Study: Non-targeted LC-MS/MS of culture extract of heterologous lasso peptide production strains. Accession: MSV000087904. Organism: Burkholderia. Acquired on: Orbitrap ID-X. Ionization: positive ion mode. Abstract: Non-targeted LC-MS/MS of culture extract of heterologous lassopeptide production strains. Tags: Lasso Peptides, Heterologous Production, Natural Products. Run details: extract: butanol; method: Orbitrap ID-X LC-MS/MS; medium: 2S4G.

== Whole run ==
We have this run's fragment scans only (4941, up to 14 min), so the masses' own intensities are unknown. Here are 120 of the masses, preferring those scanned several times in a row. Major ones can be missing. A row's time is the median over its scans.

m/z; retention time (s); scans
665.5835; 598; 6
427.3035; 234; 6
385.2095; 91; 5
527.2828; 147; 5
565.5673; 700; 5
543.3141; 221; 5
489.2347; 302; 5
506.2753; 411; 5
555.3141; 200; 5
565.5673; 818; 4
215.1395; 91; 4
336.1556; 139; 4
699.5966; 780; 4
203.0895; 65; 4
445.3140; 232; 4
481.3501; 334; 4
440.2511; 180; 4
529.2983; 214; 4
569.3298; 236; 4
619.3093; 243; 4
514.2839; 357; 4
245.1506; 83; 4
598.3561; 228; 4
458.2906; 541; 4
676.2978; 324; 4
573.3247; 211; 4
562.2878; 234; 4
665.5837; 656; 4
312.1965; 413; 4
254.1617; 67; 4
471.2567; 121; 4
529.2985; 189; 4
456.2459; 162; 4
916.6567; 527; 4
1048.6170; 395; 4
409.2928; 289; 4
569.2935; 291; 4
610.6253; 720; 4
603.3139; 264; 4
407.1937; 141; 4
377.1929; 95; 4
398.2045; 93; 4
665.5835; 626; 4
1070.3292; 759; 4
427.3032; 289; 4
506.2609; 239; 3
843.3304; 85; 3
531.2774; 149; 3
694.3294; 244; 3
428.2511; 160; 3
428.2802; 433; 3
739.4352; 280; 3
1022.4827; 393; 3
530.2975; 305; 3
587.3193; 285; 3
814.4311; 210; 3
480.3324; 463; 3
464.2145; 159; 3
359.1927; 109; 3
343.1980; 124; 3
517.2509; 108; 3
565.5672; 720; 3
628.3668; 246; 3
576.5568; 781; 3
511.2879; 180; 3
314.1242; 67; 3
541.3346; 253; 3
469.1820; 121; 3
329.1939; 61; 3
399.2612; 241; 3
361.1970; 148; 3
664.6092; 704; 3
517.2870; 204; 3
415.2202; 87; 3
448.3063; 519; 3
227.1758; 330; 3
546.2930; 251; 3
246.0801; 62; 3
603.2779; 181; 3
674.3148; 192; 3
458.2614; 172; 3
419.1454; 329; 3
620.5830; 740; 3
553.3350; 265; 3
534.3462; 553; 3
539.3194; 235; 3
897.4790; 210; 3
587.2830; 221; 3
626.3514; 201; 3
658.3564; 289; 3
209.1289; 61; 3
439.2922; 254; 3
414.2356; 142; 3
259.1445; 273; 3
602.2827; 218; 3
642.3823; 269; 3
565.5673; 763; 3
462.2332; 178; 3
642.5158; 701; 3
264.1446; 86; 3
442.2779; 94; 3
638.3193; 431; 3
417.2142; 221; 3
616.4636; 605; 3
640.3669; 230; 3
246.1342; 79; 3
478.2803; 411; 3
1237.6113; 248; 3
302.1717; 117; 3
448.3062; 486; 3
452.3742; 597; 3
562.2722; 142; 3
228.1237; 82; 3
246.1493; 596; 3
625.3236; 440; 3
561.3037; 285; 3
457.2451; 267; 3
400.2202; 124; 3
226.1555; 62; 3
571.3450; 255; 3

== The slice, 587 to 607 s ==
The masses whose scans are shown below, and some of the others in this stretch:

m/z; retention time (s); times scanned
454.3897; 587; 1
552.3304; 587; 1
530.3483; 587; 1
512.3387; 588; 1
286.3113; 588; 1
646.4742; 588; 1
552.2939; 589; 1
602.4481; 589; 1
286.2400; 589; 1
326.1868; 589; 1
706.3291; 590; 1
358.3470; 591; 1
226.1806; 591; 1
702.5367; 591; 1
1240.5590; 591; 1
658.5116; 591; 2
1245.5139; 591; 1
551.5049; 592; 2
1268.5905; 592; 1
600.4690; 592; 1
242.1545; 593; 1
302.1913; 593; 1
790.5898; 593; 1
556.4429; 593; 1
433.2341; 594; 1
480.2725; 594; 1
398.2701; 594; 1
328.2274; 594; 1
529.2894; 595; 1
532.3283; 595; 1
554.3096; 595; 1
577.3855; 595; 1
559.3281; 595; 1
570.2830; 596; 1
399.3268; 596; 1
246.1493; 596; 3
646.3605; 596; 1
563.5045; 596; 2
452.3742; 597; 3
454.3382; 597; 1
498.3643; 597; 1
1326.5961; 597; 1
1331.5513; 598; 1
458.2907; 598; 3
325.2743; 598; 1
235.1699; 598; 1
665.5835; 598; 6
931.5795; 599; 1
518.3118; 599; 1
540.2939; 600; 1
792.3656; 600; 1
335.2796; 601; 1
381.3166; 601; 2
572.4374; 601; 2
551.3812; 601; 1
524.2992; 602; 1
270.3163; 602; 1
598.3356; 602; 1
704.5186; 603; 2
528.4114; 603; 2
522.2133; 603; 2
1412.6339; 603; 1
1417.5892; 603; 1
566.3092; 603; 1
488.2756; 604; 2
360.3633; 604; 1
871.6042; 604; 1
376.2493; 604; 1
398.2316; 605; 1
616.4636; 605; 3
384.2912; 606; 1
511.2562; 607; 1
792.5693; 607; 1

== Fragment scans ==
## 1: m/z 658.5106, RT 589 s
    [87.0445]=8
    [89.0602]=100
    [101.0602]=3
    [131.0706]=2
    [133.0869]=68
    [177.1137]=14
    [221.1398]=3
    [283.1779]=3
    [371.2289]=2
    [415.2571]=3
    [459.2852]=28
C33H72NO11+; most likely C33H68O11 as [M+NH4]+. No structure assigned. (p = 0.78). Likely class: Organooxygen compounds.
Peak assignments:
  m/z 87.0445 C4H7O2+
  m/z 89.0602 C4H9O2+
  m/z 133.0869 C6H13O3+
Ranked candidates for C33H68O11 [M+NH4]+:
  C13-Alcohol-10-ethoxylate, CCCCCCCCCCCCCOCCOCCOCCOCCOCCOCCOCCOCCOCCOCCO: 23%
  CCCCCCCCCCCC(C)OCCOCCOCCOCCOCCOCCOCCOCCOCCOCCO: 20%
  CC(C)CCCCCCCCCCOCCOCCOCCOCCOCCOCCOCCOCCOCCOCCO: 5%
  none of these: 52%

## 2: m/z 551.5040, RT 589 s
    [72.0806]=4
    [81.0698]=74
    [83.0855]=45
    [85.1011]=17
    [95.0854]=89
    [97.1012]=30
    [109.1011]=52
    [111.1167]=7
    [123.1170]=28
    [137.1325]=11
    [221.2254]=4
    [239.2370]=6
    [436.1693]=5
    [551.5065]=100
Best ion formula, uncertain: C35H67O4+. (p = 0.70). Likely class: Glycerolipids.
Peak assignments:
  m/z 81.0698 C6H9+
  m/z 83.0855 C6H11+
  m/z 85.1011 C6H13+
  m/z 95.0854 C7H11+
  m/z 97.1012 C7H13+
  m/z 109.1011 C8H13+
  m/z 111.1167 C8H15+
  m/z 123.1170 C9H15+
  m/z 137.1325 C10H17+
  m/z 239.2370 C16H31O+
  m/z 551.5065 C35H67O4+ (precursor)

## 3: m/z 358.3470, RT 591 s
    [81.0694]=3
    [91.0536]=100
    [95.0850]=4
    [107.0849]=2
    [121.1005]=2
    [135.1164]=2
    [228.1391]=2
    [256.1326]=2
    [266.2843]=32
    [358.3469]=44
Tentatively benzyl-[(E)-hexadec-9-enyl]-dimethylazanium, CCCCCCC=CCCCCCCCC[N+](C)(C)Cc1ccccc1 or a related isomer (C25H44N, [M]+). (p = 0.56).
Peak assignments:
  m/z 91.0536 C7H7+
  m/z 266.2843 C18H36N+ loss of C7H8
  m/z 358.3469 C25H44N+ (precursor)

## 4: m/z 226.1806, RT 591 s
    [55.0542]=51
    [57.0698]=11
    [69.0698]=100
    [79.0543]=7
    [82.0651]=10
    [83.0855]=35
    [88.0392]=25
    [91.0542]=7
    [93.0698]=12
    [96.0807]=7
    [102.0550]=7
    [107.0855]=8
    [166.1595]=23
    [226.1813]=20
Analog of Azacyclotridecan-2-one (O=C1CCCCCCCCCCCN1); mass difference +27.9949, +CO. (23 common, 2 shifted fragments) Likely C13H23NO2, observed as [M+H]+. The link is tentative.
Peak assignments:
  m/z 55.0542 C4H7+ loss of C9H17NO2
  m/z 57.0698 C4H9+ loss of C9H15NO2
  m/z 69.0698 C5H9+ loss of C8H15NO2
  m/z 79.0543 C6H7+ loss of C7H17NO2
  m/z 82.0651 C5H8N+ loss of C8H16O2
  m/z 83.0855 C6H11+ loss of C7H13NO2
  m/z 88.0392 C3H6NO2+ loss of C10H18
  m/z 91.0542 C7H7+
  m/z 93.0698 C7H9+ loss of C6H15NO2
  m/z 96.0807 C6H10N+ loss of C7H14O2
  m/z 107.0855 C8H11+ loss of C5H13NO2
  m/z 226.1813 C13H24NO2+ (precursor)

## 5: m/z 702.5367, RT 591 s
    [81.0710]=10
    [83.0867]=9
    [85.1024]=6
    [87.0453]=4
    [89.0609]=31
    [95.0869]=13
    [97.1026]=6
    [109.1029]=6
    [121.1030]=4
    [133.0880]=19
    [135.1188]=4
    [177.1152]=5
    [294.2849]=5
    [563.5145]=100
Best ion formula, uncertain: C35H76NO12+. The call may need more than this one scan.

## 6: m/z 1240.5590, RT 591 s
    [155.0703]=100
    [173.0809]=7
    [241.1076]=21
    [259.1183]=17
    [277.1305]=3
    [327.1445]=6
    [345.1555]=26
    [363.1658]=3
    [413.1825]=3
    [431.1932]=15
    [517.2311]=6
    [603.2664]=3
C56H90NO29+; most likely C56H86O29 as [M+NH4]+. No structure assigned. (p = 0.93). Likely class: Carboxylic acids and derivatives.
Peak assignments:
  m/z 155.0703 C8H11O3+
  m/z 173.0809 C8H13O4+
  m/z 241.1076 C12H17O5+
  m/z 259.1183 C12H19O6+
  m/z 327.1445 C16H23O7+
  m/z 345.1555 C16H25O8+
  m/z 431.1932 C23H29NO7+•
Ranked candidates for C56H86O29 [M+NH4]+:
  CC(O)CC(=O)OC(C)CC(=O)OC(C)CC(=O)OC(C)CC(=O)OC(C)CC(=O)OC(C)CC(=O)OC(C)CC(=O)OC(C)CC(=O)OC(C)CC(=O)OC(C)CC(=O)OC(C)CC(=O)OC(C)CC(=O)OC(C)CC(=O)OC(C)CC(=O)O (in silico): 21%
  none of these: 79%

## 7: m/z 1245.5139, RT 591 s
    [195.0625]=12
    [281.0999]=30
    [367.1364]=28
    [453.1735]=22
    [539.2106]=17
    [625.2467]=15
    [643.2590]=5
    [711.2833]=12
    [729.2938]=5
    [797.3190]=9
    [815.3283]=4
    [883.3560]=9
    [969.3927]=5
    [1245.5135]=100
Appears at about the same time as scan 6, and together they fit one molecule, C56H86O29, as [M+NH4]+ there and [M+Na]+ here. That would make the ion C56H86NaO29+.
Peak assignments:
  m/z 195.0625 C8H12NaO4+
  m/z 281.0999 C12H18NaO6+
  m/z 367.1364 C16H24NaO8+
  m/z 453.1735 C20H30NaO10+
  m/z 729.2938 C32H50NaO17+
  m/z 797.3190 C36H54NaO18+
  m/z 815.3283 C36H56NaO19+
  m/z 883.3560 C40H60NaO20+
  m/z 969.3927 C44H66NaO22+
  m/z 1245.5135 C56H86NaO29+ (precursor)
Ranked candidates for C56H86O29 [M+Na]+:
  CC(O)CC(=O)OC(C)CC(=O)OC(C)CC(=O)OC(C)CC(=O)OC(C)CC(=O)OC(C)CC(=O)OC(C)CC(=O)OC(C)CC(=O)OC(C)CC(=O)OC(C)CC(=O)OC(C)CC(=O)OC(C)CC(=O)OC(C)CC(=O)OC(C)CC(=O)O (in silico): 22%
  none of these: 78%

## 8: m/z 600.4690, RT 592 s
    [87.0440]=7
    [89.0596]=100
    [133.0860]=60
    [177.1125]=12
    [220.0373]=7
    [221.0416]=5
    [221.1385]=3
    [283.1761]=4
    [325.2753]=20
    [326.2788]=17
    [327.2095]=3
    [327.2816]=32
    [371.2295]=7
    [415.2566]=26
[M+NH4]+ of C30H62O10: Polidocanol, CCCCCCCCCCCCOCCOCCOCCOCCOCCOCCOCCOCCOCCO, or an isomer much like it. (p = 0.90). Likely class: Organooxygen compounds.
Peak assignments:
  m/z 87.0440 C4H7O2+
  m/z 89.0596 C4H9O2+
  m/z 133.0860 C6H13O3+
  m/z 177.1125 C8H17O4+
  m/z 283.1761 C12H27O7+
Ranked candidates for C30H62O10 [M+NH4]+:
  Polidocanol, CCCCCCCCCCCCOCCOCCOCCOCCOCCOCCOCCOCCOCCO: 40%
  none of these: 60%

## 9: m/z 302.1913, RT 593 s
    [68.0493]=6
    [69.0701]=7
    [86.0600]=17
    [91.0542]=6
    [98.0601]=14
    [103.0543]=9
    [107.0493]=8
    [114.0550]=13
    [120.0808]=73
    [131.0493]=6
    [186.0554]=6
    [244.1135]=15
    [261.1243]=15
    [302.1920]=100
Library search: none. Tentative formulas, best first: C22H24N+, score 0.35. By mass alone: 120.0808 C8H10N+, 114.0550 C5H8NO2+, 103.0543 C8H7+, 98.0601 C5H8NO+, 91.0542 C7H7+, 86.0600 C4H8NO+, 69.0701 C5H9+, 68.0493 C4H6N+. Possible markers: 120.0808 (phenylalanine immonium).

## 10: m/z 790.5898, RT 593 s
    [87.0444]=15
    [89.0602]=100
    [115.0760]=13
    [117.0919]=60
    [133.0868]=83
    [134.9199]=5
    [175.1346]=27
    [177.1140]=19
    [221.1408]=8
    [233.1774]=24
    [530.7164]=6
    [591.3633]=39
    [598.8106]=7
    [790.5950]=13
Best ion formula, uncertain: C39H84NO14+. (p = 0.75). Likely class: Organooxygen compounds. A better scan would help confirm this.
Peak assignments:
  m/z 87.0444 C4H7O2+
  m/z 89.0602 C4H9O2+
  m/z 115.0760 C6H11O2+
  m/z 117.0919 C6H13O2+
  m/z 133.0868 C6H13O3+
  m/z 177.1140 C11H15NO+•
  m/z 233.1774 C15H23NO+•
  m/z 790.5950 C39H84NO14+ (precursor)

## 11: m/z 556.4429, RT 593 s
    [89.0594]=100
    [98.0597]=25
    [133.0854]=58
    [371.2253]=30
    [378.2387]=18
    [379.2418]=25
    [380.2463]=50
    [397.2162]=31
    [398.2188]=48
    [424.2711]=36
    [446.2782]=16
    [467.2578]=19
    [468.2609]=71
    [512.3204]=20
Best ion formula, uncertain: C28H62NO9+.

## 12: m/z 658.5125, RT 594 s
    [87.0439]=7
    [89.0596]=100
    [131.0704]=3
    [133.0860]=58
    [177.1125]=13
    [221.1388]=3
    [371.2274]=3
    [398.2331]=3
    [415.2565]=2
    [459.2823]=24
C33H72NO11+; most likely C33H68O11 as [M+NH4]+. No structure assigned. (p = 0.78). Likely class: Organooxygen compounds.
Peak assignments:
  m/z 87.0439 C4H7O2+
  m/z 89.0596 C4H9O2+
  m/z 133.0860 C6H13O3+
  m/z 177.1125 C8H17O4+
Ranked candidates for C33H68O11 [M+NH4]+:
  C13-Alcohol-10-ethoxylate, CCCCCCCCCCCCCOCCOCCOCCOCCOCCOCCOCCOCCOCCOCCO: 23%
  CCCCCCCCCCCC(C)OCCOCCOCCOCCOCCOCCOCCOCCOCCOCCO: 20%
  CC(C)CCCCCCCCCCOCCOCCOCCOCCOCCOCCOCCOCCOCCOCCO: 5%
  none of these: 52%

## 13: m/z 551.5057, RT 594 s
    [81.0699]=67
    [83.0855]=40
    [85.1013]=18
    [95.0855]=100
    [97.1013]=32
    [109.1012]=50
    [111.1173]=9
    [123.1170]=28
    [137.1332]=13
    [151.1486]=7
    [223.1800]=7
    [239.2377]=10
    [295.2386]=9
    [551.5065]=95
Best ion formula, uncertain: C35H67O4+.
Peak assignments:
  m/z 81.0699 C6H9+
  m/z 83.0855 C6H11+
  m/z 85.1013 C6H13+
  m/z 95.0855 C7H11+
  m/z 97.1013 C7H13+
  m/z 109.1012 C8H13+
  m/z 111.1173 C8H15+
  m/z 123.1170 C9H15+
  m/z 137.1332 C10H17+
  m/z 151.1486 C11H19+
  m/z 239.2377 C16H31O+
  m/z 551.5065 C35H67O4+ (precursor)

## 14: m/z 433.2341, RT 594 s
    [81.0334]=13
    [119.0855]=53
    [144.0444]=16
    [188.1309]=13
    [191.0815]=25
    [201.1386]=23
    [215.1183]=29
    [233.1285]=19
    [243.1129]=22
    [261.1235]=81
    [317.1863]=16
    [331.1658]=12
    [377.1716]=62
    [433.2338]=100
Best ion formula, uncertain: C23H33N2O6+. (p = 0.79).
Peak assignments:
  m/z 81.0334 C5H5O+
  m/z 119.0855 C9H11+
  m/z 144.0444 C9H6NO+
  m/z 188.1309 C12H16N2+•
  m/z 191.0815 C10H11N2O2+
  m/z 201.1386 C13H17N2+
  m/z 215.1183 C13H15N2O+
  m/z 233.1285 C13H17N2O2+
  m/z 243.1129 C14H15N2O2+ loss of C9H18O4
  m/z 261.1235 C14H17N2O3+ loss of C9H16O3
  m/z 317.1863 C18H25N2O3+ loss of C5H8O3
  m/z 331.1658 C18H23N2O4+ loss of C5H10O2
  m/z 377.1716 C19H25N2O6+ loss of C4H8
  m/z 433.2338 C23H33N2O6+ (precursor)

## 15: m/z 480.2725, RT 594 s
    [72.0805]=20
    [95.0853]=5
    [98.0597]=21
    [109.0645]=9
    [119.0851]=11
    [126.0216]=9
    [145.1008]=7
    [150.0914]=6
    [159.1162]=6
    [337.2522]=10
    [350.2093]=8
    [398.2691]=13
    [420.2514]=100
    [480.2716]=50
C27H39NNaO5+; most likely C27H39NO5 as [M+Na]+. No structure assigned. (p = 0.95).
Peak assignments:
  m/z 72.0805 C4H10N+
  m/z 95.0853 C7H11+
  m/z 98.0597 C5H8NO+
  m/z 109.0645 C7H9O+
  m/z 119.0851 C9H11+
  m/z 145.1008 C11H13+
  m/z 150.0914 C9H12NO+
  m/z 159.1162 C12H15+
  m/z 337.2522 C24H33O+ loss of C3H6NNaO4
  m/z 350.2093 C21H29NNaO2+ loss of C6H10O3
  m/z 398.2691 C25H36NO3+ loss of C2H3NaO2
  m/z 420.2514 C25H35NNaO3+ loss of C2H4O2
  m/z 480.2716 C27H39NNaO5+ (precursor)

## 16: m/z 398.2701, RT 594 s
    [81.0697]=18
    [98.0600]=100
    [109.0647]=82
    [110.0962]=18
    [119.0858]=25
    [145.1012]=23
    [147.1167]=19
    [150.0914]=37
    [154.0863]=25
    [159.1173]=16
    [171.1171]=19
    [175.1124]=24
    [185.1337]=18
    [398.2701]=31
Best ion formula, uncertain: C25H36NO3+. (p = 0.59).
Peak assignments:
  m/z 81.0697 C6H9+
  m/z 98.0600 C5H8NO+
  m/z 109.0647 C7H9O+
  m/z 110.0962 C7H12N+
  m/z 119.0858 C9H11+
  m/z 145.1012 C11H13+
  m/z 147.1167 C11H15+
  m/z 150.0914 C9H12NO+
  m/z 154.0863 C8H12NO2+
  m/z 159.1173 C12H15+
  m/z 171.1171 C13H15+
  m/z 175.1124 C12H15O+
  m/z 398.2701 C25H36NO3+ (precursor)

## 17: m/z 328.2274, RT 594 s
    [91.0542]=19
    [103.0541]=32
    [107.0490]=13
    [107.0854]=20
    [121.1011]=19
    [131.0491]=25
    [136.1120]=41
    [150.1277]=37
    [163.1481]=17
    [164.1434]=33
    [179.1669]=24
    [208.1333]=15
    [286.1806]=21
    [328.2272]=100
C21H30NO2+; most likely C21H29NO2 as [M+H]+. No structure assigned. (p = 0.86). Likely class: Carboxylic acids and derivatives.
Peak assignments:
  m/z 91.0542 C7H7+
  m/z 103.0541 C8H7+
  m/z 107.0490 C7H7O+
  m/z 107.0854 C8H11+
  m/z 121.1011 C9H13+
  m/z 131.0491 C9H7O+ loss of C12H23NO
  m/z 136.1120 C9H14N+ loss of C12H16O2
  m/z 150.1277 C10H16N+ loss of C11H14O2
  m/z 163.1481 C12H19+ loss of C9H11NO2
  m/z 164.1434 C11H18N+ loss of C10H12O2
  m/z 208.1333 C12H18NO2+ loss of C9H12
  m/z 286.1806 C18H24NO2+ loss of C3H6
  m/z 328.2272 C21H30NO2+ (precursor)

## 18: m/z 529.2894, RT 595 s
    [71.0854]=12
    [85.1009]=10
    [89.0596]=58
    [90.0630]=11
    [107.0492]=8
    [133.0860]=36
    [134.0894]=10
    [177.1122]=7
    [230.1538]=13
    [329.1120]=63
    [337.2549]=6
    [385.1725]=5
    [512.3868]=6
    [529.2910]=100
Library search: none. Tentative formulas, best first: C27H42N2NaO7+, score 0.09. By mass alone: 133.0860 C6H13O3+, 107.0492 C7H7O+, 89.0596 C4H9O2+, 85.1009 C6H13+, 71.0854 C5H11+. Possible markers: 133.0860 (polyethylene glycol unit), 89.0596 (polyethylene glycol unit).

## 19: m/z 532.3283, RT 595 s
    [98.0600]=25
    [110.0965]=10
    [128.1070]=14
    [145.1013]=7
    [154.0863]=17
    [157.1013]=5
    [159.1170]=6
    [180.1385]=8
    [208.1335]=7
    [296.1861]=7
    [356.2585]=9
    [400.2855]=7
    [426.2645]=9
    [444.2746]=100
Ion formula C30H46NO7+; adduct and structure open. (p = 1.00).
Peak assignments:
  m/z 98.0600 C5H8NO+
  m/z 110.0965 C7H12N+
  m/z 128.1070 C7H14NO+
  m/z 145.1013 C11H13+
  m/z 154.0863 C8H12NO2+
  m/z 157.1013 C12H13+
  m/z 159.1170 C12H15+
  m/z 180.1385 C11H18NO+
  m/z 208.1335 C12H18NO2+
  m/z 296.1861 C16H26NO4+
  m/z 356.2585 C23H34NO2+ loss of C7H12O5
  m/z 400.2855 C25H38NO3+ loss of C5H8O4
  m/z 426.2645 C26H36NO4+ loss of C4H10O3
  m/z 444.2746 C26H38NO5+ loss of C4H8O2

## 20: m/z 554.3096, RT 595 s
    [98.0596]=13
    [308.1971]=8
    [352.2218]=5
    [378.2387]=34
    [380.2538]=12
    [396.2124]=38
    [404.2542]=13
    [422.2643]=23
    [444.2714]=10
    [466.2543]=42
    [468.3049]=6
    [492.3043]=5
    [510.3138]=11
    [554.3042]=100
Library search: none. Formula: undetermined.

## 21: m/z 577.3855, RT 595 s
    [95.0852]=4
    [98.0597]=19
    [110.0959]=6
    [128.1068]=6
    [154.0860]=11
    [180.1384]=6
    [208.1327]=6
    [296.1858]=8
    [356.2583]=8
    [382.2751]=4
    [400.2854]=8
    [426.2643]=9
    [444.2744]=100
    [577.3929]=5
Best ion formula, uncertain: C32H53N2O7+. (p = 0.81).
Peak assignments:
  m/z 95.0852 C7H11+
  m/z 98.0597 C5H8NO+
  m/z 110.0959 C7H12N+
  m/z 128.1068 C7H14NO+
  m/z 154.0860 C8H12NO2+
  m/z 180.1384 C11H18NO+
  m/z 208.1327 C12H18NO2+
  m/z 296.1858 C16H26NO4+
  m/z 356.2583 C23H34NO2+
  m/z 382.2751 C25H36NO2+ loss of C7H17NO5
  m/z 400.2854 C25H38NO3+ loss of C7H15NO4
  m/z 444.2744 C26H38NO5+ loss of C6H15NO2

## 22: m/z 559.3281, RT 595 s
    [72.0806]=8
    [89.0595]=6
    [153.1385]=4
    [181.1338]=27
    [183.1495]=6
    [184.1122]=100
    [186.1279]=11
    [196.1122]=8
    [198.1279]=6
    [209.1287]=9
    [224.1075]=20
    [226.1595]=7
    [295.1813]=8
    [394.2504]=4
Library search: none. Tentative formulas, best first: C33H43N4O4+, score 0.18. By mass alone: 89.0595 C4H9O2+, 72.0806 C4H10N+.

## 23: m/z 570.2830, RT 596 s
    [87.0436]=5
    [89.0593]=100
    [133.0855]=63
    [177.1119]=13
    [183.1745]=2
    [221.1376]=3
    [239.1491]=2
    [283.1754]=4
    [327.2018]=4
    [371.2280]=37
Ion formula C30H45KNO7+; adduct and structure open. Another ion of the same compound would help confirm this. (p = 0.93).
Peak assignments:
  m/z 87.0436 C4H7O2+
  m/z 283.1754 C12H27O7+

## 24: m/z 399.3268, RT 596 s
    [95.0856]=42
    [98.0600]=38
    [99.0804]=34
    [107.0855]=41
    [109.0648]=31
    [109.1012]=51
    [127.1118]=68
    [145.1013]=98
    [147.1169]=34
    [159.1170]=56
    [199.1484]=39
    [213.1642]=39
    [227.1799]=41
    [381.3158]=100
Ion formula C27H43O2+; adduct and structure open. (p = 1.00). Likely class: Steroids and steroid derivatives.
Peak assignments:
  m/z 95.0856 C7H11+
  m/z 99.0804 C6H11O+
  m/z 107.0855 C8H11+
  m/z 109.0648 C7H9O+
  m/z 109.1012 C8H13+
  m/z 127.1118 C8H15O+
  m/z 145.1013 C11H13+
  m/z 147.1169 C11H15+
  m/z 159.1170 C12H15+
  m/z 199.1484 C15H19+
  m/z 213.1642 C16H21+ loss of C11H22O2
  m/z 227.1799 C17H23+ loss of C10H20O2
  m/z 381.3158 C27H41O+ loss of H2O

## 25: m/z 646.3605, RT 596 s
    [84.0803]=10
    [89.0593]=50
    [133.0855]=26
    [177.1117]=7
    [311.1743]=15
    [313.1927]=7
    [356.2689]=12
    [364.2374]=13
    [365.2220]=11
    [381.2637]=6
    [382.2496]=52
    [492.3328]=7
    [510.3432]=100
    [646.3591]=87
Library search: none. Formula: undetermined. By mass alone: 89.0593 C4H9O2+, 84.0803 C5H10N+. Possible markers: 89.0593 (polyethylene glycol unit).

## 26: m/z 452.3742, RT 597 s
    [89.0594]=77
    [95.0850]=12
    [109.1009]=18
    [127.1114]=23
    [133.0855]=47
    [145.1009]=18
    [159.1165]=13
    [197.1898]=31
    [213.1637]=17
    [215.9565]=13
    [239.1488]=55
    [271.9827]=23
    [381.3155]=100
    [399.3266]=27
C27H50NO4+; most likely C27H46O4 as [M+NH4]+. No structure assigned. (p = 0.78). Likely class: Steroids and steroid derivatives.
Peak assignments:
  m/z 95.0850 C7H11+
  m/z 109.1009 C8H13+
  m/z 127.1114 C8H15O+
  m/z 145.1009 C11H13+
  m/z 159.1165 C12H15+
  m/z 197.1898 C13H25O+
  m/z 213.1637 C16H21+
  m/z 381.3155 C27H41O+
  m/z 399.3266 C27H43O2+ loss of 2 H2O + NH3

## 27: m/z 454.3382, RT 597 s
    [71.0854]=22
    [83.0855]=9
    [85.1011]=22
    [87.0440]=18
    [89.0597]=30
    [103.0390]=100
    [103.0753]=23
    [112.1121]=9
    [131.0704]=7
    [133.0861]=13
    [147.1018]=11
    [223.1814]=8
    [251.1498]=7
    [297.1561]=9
Tentatively CCCCCCCCCCOCCOCCOCCOCCOCCOCC(=O)O or a related isomer (C22H44O8, [M+NH4]+). (p = 0.54). Likely class: Carboxylic acids and derivatives.
Peak assignments:
  m/z 71.0854 C5H11+
  m/z 83.0855 C6H11+
  m/z 85.1011 C6H13+
  m/z 87.0440 C4H7O2+
  m/z 89.0597 C4H9O2+
  m/z 103.0390 C4H7O3+
  m/z 103.0753 C5H11O2+
  m/z 131.0704 C6H11O3+
  m/z 133.0861 C6H13O3+
  m/z 147.1018 C7H15O3+
  m/z 251.1498 C11H23O6+

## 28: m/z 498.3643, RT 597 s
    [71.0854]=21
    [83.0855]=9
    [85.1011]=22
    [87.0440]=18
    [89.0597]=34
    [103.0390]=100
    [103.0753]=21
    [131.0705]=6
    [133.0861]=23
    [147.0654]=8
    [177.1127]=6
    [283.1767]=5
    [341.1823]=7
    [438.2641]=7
Tentatively CCCCCCCCCCOCCOCCOCCOCCOCCOCCOCC(=O)O or a related isomer (C24H48O9, [M+NH4]+). (p = 0.70). Likely class: Carboxylic acids and derivatives.
Peak assignments:
  m/z 71.0854 C5H11+
  m/z 83.0855 C6H11+
  m/z 85.1011 C6H13+
  m/z 87.0440 C4H7O2+
  m/z 89.0597 C4H9O2+
  m/z 103.0390 C4H7O3+
  m/z 103.0753 C5H11O2+
  m/z 131.0705 C6H11O3+
  m/z 133.0861 C6H13O3+
  m/z 147.0654 C6H11O4+
  m/z 177.1127 C8H17O4+

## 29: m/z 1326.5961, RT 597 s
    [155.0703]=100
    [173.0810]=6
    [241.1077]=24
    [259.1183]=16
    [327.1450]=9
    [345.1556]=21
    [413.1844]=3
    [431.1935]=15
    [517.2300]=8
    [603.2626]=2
C60H96NO31+; most likely C60H92O31 as [M+NH4]+. No structure assigned. Another ion of the same compound would help confirm this. (p = 0.83).
Peak assignments:
  m/z 155.0703 C8H11O3+
  m/z 173.0810 C8H13O4+
  m/z 241.1077 C12H17O5+
  m/z 259.1183 C12H19O6+
  m/z 327.1450 C16H23O7+
  m/z 345.1556 C16H25O8+
  m/z 431.1935 C23H29NO7+•
  m/z 517.2300 C24H37O12+

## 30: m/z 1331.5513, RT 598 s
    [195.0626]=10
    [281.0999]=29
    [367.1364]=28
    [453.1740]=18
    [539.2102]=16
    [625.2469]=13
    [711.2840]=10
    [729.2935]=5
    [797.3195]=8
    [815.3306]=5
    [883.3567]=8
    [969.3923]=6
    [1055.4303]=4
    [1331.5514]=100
Appears at about the same time as scan 29, and the two masses fit one molecule, C60H92O31, as [M+NH4]+ there and [M+Na]+ here. So this ion is probably C60H92NaO31+.
Peak assignments:
  m/z 195.0626 C8H12NaO4+
  m/z 281.0999 C12H18NaO6+
  m/z 367.1364 C16H24NaO8+
  m/z 453.1740 C20H30NaO10+
  m/z 969.3923 C44H66NaO22+
  m/z 1331.5514 C60H92NaO31+ (precursor)
Ranked candidates for C60H92O31 [M+Na]+:
  CC(O)CC(=O)OC(C)CC(=O)OC(C)CC(=O)OC(C)CC(=O)OC(C)CC(=O)OC(C)CC(=O)OC(C)CC(=O)OC(C)CC(=O)OC(C)CC(=O)OC(C)CC(=O)OC(C)CC(=O)OC(C)CC(=O)OC(C)CC(=O)OC(C)CC(=O)OC(C)CC(=O)O (in silico): 19%
  none of these: 81%

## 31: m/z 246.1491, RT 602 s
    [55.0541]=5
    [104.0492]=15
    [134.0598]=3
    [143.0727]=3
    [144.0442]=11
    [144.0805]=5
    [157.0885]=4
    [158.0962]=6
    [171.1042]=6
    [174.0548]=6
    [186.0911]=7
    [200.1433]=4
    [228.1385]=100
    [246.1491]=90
C15H20NO2+; most likely C15H19NO2 as [M+H]+. No structure assigned. (p = 0.98). Likely class: Indoles and derivatives.
Peak assignments:
  m/z 55.0541 C4H7+ loss of C11H13NO2
  m/z 104.0492 C7H6N+ loss of C8H14O2
  m/z 144.0442 C9H6NO+ loss of C6H14O
  m/z 144.0805 C10H10N+ loss of C5H10O2
  m/z 158.0962 C11H12N+ loss of C4H8O2
  m/z 174.0548 C10H8NO2+ loss of C5H12
  m/z 186.0911 C12H12NO+ loss of C3H8O
  m/z 200.1433 C14H18N+ loss of CH2O2
  m/z 228.1385 C15H18NO+ loss of H2O
  m/z 246.1491 C15H20NO2+ (precursor)

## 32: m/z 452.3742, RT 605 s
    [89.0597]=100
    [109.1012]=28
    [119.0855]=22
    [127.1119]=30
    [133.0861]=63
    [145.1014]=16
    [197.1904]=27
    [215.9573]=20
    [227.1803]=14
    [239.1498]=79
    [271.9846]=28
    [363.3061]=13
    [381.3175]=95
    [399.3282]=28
C27H50NO4+; most likely C27H46O4 as [M+NH4]+. No structure assigned. (p = 0.78). Likely class: Steroids and steroid derivatives.
Peak assignments:
  m/z 109.1012 C8H13+
  m/z 119.0855 C9H11+
  m/z 127.1119 C8H15O+
  m/z 145.1014 C11H13+
  m/z 197.1904 C13H25O+
  m/z 227.1803 C17H23+
  m/z 363.3061 C27H39+

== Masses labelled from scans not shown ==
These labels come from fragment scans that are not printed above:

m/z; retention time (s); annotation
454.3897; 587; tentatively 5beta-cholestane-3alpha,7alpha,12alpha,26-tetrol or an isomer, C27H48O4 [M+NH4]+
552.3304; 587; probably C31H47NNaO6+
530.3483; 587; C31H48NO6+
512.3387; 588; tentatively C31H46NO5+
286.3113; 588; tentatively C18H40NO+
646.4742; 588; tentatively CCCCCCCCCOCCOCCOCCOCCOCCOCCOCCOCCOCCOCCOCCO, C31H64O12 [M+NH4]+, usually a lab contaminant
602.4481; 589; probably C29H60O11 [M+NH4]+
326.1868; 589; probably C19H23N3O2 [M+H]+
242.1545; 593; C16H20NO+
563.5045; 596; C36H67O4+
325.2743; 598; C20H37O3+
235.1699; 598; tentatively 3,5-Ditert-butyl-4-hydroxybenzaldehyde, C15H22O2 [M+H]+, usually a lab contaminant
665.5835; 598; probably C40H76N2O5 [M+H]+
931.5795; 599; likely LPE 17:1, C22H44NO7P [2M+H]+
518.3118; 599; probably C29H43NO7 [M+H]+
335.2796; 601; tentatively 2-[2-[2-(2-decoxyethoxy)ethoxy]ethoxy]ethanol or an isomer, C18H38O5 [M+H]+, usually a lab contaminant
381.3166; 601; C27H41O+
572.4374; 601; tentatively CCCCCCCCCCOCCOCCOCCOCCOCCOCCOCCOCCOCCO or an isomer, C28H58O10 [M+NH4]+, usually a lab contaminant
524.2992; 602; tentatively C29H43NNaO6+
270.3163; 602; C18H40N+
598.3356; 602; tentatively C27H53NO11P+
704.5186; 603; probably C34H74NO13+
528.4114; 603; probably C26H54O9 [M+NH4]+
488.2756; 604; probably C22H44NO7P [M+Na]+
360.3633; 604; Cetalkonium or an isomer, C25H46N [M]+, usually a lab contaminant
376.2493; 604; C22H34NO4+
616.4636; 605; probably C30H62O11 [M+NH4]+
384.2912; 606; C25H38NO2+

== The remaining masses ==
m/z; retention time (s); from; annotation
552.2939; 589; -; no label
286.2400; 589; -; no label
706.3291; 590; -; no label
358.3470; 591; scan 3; tentatively benzyl-[(E)-hexadec-9-enyl]-dimethylazanium or an isomer, C25H44N [M]+, usually a lab contaminant
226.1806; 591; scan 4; probably C13H23NO2 [M+H]+
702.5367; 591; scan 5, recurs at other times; tentatively C35H76NO12+ (perhaps background, or a peak's tail)
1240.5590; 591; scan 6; probably C56H86O29 [M+NH4]+
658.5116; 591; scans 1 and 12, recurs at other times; probably C33H68O11 [M+NH4]+ (perhaps background, or a peak's tail)
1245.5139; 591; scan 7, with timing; probably [M+Na]+ of the molecule that gives 1240.5590 (C56H86O29)
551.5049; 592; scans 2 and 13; tentatively C35H67O4+
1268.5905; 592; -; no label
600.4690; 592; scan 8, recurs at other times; Polidocanol or an isomer, C30H62O10 [M+NH4]+, usually a lab contaminant (perhaps background, or a peak's tail)
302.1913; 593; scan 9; no label
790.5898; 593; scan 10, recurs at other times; tentatively C39H84NO14+ (perhaps background, or a peak's tail)
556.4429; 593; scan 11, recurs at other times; tentatively C28H62NO9+ (perhaps background, or a peak's tail)
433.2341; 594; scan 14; tentatively C23H33N2O6+
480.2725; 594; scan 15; probably C27H39NO5 [M+Na]+
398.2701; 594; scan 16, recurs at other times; tentatively C25H36NO3+ (perhaps background, or a peak's tail)
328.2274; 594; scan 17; probably C21H29NO2 [M+H]+
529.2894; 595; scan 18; no label
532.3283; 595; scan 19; C30H46NO7+
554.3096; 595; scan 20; no label
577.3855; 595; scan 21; tentatively C32H53N2O7+
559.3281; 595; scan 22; no label
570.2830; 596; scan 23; probably C30H45KNO7+
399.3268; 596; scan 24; C27H43O2+
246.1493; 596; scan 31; probably C15H19NO2 [M+H]+
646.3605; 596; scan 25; no label
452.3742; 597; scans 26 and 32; probably C27H46O4 [M+NH4]+
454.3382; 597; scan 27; tentatively CCCCCCCCCCOCCOCCOCCOCCOCCOCC(=O)O or an isomer, C22H44O8 [M+NH4]+, usually a lab contaminant
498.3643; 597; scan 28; tentatively CCCCCCCCCCOCCOCCOCCOCCOCCOCCOCC(=O)O or an isomer, C24H48O9 [M+NH4]+, usually a lab contaminant
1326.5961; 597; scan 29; probably C60H92O31 [M+NH4]+
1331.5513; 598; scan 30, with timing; probably [M+Na]+ of the molecule that gives 1326.5961 (C60H92O31)
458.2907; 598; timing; probably [M+H]+ of the molecule that gives 480.2725 (C27H39NO5)
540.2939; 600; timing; probably [M+Na]+ of the molecule that gives 518.3118 (C29H43NO7)
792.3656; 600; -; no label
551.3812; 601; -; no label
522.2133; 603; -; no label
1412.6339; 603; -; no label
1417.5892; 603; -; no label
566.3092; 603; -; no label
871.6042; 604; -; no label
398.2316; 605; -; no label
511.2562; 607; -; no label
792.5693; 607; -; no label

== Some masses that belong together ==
- At 591 s, 2 masses probably come from one molecule, C56H86O29: 1240.5590 [M+NH4]+ and 1245.5139 [M+Na]+.
- At 594 s, 2 masses probably come from one molecule, C27H39NO5: 480.2725 [M+Na]+ and 458.2907 [M+H]+.
- At 597 s, 2 masses probably come from one molecule, C60H92O31: 1326.5961 [M+NH4]+ and 1331.5513 [M+Na]+.
- At 599 s, 2 masses probably come from one molecule, C29H43NO7: 518.3118 [M+H]+ and 540.2939 [M+Na]+.